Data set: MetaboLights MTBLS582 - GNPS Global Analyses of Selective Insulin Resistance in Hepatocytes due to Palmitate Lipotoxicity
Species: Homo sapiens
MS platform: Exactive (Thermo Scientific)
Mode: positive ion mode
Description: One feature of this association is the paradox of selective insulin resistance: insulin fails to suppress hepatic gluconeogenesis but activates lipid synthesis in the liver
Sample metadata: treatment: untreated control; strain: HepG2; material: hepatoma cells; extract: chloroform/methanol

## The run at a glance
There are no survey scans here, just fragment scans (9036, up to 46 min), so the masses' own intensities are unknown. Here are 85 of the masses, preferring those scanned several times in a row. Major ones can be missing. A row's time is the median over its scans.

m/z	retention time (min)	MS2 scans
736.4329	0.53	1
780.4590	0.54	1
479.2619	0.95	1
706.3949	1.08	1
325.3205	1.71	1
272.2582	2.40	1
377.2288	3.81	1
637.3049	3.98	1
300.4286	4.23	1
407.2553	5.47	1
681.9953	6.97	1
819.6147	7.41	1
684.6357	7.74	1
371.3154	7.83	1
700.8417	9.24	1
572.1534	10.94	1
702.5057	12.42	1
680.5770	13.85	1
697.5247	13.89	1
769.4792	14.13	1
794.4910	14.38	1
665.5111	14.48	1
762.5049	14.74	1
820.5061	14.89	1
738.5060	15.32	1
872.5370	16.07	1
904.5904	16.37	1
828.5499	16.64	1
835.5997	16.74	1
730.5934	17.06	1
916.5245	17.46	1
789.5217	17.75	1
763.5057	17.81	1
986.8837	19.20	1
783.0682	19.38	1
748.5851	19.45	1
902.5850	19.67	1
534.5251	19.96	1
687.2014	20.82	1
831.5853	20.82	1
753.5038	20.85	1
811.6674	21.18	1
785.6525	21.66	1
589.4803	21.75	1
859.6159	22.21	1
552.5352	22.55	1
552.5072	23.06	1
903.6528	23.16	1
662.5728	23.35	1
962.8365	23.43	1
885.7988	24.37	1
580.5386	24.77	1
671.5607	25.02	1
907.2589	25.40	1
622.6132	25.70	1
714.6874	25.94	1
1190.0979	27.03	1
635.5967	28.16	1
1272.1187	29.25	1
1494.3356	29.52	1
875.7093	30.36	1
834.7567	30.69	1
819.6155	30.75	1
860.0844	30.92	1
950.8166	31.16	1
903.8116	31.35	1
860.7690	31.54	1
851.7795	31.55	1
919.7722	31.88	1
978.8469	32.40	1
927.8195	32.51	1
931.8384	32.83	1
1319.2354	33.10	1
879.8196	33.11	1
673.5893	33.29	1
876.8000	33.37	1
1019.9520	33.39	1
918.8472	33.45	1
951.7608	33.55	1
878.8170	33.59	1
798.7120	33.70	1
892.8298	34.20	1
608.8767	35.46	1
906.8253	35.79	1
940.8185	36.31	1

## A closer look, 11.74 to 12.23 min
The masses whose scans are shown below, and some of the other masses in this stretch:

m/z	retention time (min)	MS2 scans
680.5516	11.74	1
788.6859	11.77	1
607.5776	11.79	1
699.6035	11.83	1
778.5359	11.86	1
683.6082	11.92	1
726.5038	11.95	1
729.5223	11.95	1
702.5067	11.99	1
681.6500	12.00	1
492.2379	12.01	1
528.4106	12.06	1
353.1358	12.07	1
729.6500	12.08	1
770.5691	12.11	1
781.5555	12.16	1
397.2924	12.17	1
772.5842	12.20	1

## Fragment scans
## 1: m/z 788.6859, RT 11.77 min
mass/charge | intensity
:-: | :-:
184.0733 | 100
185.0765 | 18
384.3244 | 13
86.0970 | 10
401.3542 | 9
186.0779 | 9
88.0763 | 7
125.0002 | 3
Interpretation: By mass alone: 88.0763 C4H10NO+, 86.0970 C5H12N+.

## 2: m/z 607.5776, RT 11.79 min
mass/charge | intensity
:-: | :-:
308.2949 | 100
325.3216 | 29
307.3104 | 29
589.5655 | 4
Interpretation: Likely formula C38H74N2O3 ([M+H]+, ion C38H75N2O3+).
Structure candidates for C38H74N2O3 [M+H]+, most likely first: CCCCCCCCC=CCCCCCCCC(=O)NCCNC(=O)CCCCCCCCCCC(O)CCCCCC (in silico): 0.16 | not listed: 0.84

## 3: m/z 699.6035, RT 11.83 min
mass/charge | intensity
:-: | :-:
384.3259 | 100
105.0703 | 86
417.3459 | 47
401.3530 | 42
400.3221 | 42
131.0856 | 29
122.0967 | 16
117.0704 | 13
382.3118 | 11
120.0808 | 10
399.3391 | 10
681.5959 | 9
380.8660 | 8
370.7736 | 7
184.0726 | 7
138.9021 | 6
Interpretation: Ion formula probably C44H79N2O4+.
Structure candidates for C44H78N2O4 [M+H]+, most likely first: CCCCCCC(O)CC=CCCCCCCCC(=O)NCc1cccc(CNC(=O)CCCCCCCCCCC(O)CCCCCC)c1 (in silico): 0.15 | not listed: 0.85

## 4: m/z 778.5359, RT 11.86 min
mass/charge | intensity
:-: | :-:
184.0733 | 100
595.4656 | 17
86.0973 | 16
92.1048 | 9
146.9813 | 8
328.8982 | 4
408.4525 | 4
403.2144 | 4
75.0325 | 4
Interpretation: The ion is C42H78NNaO8P+.

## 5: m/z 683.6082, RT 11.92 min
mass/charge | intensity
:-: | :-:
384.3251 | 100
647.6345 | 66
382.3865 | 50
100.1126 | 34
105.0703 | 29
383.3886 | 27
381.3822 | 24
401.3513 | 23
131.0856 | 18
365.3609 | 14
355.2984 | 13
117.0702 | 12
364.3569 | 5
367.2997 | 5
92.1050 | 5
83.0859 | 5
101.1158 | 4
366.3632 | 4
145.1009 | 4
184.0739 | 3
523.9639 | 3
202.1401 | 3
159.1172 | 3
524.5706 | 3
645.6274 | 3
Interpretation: Mass differences fit HCl to 647.6345. By mass alone: 131.0856 C10H11+, 117.0702 C9H9+, 105.0703 C8H9+, 100.1126 C6H14N+.

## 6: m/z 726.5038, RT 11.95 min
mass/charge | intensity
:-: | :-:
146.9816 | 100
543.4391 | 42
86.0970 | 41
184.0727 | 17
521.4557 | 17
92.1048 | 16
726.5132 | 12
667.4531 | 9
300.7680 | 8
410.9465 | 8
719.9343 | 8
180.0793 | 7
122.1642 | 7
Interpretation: Assigned ions: 543.4391 C33H60NaO4+, 146.9816 C2H5NaO4P+. [M+Na]+ of PC 30:1, C38H74NO8P.

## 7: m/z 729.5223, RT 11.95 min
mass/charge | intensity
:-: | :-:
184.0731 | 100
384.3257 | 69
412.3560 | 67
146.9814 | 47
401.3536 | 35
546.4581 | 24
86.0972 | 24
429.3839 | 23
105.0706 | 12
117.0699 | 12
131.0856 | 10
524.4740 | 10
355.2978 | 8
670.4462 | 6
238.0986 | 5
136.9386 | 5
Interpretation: Ion formula probably C38H76NNaO8P+. The selected precursor is its M+1 isotope peak.

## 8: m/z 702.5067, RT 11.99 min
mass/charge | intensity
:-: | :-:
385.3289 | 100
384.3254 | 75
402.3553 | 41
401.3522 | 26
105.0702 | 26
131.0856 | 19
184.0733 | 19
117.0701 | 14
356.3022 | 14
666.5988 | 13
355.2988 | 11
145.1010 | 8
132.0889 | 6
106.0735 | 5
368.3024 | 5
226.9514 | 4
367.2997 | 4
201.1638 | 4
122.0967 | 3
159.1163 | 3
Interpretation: By mass alone: 131.0856 C10H11+, 117.0701 C9H9+, 105.0702 C8H9+.

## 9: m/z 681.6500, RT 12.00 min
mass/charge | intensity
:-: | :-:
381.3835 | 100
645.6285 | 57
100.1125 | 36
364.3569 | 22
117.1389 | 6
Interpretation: Fragment formulas: 117.1389 C6H17N2+, 100.1125 C6H14N+. The ion is C42H85N2O4+.

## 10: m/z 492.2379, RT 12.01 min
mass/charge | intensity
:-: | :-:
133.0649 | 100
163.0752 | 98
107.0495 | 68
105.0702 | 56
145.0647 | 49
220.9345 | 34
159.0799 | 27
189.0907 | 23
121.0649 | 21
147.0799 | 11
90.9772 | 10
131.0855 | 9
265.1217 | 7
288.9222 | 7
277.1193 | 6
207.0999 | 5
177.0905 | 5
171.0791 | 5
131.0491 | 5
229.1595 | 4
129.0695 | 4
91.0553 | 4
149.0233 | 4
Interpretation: Likely formula C29H30O6 ([M+NH4]+, ion C29H34NO6+).
Structure candidates for C29H30O6 [M+NH4]+, most likely first: c1ccc(OCC2CO2)c(Cc2cccc(Cc3ccccc3OCC3CO3)c2OCC2CO2)c1: 0.09 | CC(c1ccc(OCC2CO2)cc1)(c1ccc(OCC2CO2)cc1)c1ccc(OCC2CO2)cc1: 0.06 | c1cc(OCC2CO2)ccc1Cc1ccc(Cc2ccc(OCC3CO3)cc2)c(OCC2CO2)c1: 0.04 | not listed: 0.81

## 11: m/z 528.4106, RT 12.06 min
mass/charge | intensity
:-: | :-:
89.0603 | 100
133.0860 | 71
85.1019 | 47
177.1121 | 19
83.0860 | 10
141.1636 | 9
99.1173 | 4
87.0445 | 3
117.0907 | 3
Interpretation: Tentatively CCCCCCCCCCOCCOCCOCCOCCOCCOCCOCCOCCO or a related isomer (C26H54O9, [M+NH4]+).
Structure candidates for C26H54O9 [M+NH4]+, most likely first: CCCCCCCCCCOCCOCCOCCOCCOCCOCCOCCOCCO: 0.47 | CC(C)CCCCCCCOCCOCCOCCOCCOCCOCCOCCOCCO: 0.08 | CCCCCC(CCC)COCCOCCOCCOCCOCCOCCOCCOCCO: 0.04 | not listed: 0.41

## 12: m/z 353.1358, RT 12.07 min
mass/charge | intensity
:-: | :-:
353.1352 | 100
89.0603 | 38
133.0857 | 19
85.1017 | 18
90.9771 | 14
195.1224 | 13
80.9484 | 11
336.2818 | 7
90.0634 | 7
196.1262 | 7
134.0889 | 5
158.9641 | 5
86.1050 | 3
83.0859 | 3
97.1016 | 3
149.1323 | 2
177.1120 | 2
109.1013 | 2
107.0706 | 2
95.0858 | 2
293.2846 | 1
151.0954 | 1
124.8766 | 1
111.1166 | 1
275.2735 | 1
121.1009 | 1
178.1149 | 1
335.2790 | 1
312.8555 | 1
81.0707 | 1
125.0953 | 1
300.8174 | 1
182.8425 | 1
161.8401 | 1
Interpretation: By mass alone: 109.1013 C8H13+, 97.1016 C7H13+, 89.0603 C4H9O2+, 85.1017 C6H13+, 83.0859 C6H11+.

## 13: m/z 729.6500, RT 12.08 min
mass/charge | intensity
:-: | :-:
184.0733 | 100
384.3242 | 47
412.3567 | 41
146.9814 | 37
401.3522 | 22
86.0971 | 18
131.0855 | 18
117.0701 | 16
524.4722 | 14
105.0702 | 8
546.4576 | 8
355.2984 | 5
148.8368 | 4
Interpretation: By mass alone: 131.0855 C10H11+, 117.0701 C9H9+, 105.0702 C8H9+, 86.0971 C5H12N+.

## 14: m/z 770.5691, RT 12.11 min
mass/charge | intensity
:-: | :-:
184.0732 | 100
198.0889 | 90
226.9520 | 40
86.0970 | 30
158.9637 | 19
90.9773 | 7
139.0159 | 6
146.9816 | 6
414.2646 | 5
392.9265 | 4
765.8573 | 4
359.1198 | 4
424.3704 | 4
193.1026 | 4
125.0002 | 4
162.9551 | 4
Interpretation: Assigned product ions: 198.0889 C6H17NO4P+, 184.0732 C5H15NO4P+, 86.0970 C5H12N+. Ion formula probably C43H81NO8P+.

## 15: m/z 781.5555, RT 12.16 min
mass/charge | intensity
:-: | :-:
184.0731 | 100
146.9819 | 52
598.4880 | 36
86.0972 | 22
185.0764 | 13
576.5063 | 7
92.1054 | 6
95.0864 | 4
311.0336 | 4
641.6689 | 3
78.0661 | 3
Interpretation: The ion is C42H80NNaO8P+. The selected precursor is its M+1 isotope peak.

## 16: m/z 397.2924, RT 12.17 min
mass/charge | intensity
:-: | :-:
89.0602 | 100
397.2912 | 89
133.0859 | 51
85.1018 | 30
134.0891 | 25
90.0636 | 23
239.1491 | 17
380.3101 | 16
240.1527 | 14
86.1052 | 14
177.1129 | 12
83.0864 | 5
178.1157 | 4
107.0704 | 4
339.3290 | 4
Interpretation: By mass alone: 89.0602 C4H9O2+, 85.1018 C6H13+.

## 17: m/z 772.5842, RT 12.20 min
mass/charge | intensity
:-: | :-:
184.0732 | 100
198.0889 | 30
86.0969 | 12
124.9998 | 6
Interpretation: Assigned product ions: 198.0889 C6H17NO4P+, 184.0732 C5H15NO4P+, 124.9998 C2H6O4P+, 86.0969 C5H12N+. The ion is C43H83NO8P+.

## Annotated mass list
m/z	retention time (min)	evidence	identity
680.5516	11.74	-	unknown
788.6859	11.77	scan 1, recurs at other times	unknown (perhaps background, or a peak's tail)
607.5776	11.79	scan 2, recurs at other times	probably C38H74N2O3 [M+H]+ (perhaps background, or a peak's tail)
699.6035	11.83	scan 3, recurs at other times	tentatively C44H79N2O4+ (perhaps background, or a peak's tail)
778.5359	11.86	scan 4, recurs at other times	C42H78NNaO8P+ (perhaps background, or a peak's tail)
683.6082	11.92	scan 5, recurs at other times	unknown (perhaps background, or a peak's tail)
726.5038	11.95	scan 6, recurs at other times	PC 30:1, C38H74NO8P [M+Na]+ (perhaps background, or a peak's tail)
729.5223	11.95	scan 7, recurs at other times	perhaps an isotope peak of C38H76NNaO8P+ (perhaps background, or a peak's tail)
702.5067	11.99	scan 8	unknown
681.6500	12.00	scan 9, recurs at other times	probably C42H85N2O4+ (perhaps background, or a peak's tail)
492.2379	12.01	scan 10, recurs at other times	probably C29H30O6 [M+NH4]+ (perhaps background, or a peak's tail)
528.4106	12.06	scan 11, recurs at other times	tentatively CCCCCCCCCCOCCOCCOCCOCCOCCOCCOCCOCCO or an isomer, C26H54O9 [M+NH4]+, usually a lab contaminant (perhaps background, or a peak's tail)
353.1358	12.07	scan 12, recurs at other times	unknown (perhaps background, or a peak's tail)
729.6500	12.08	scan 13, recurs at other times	unknown (perhaps background, or a peak's tail)
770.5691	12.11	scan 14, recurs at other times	tentatively C43H81NO8P+ (perhaps background, or a peak's tail)
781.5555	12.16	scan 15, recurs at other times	perhaps an isotope peak of C42H80NNaO8P+ (perhaps background, or a peak's tail)
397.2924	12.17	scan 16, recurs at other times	unknown (perhaps background, or a peak's tail)
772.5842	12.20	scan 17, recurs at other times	C43H83NO8P+ (perhaps background, or a peak's tail)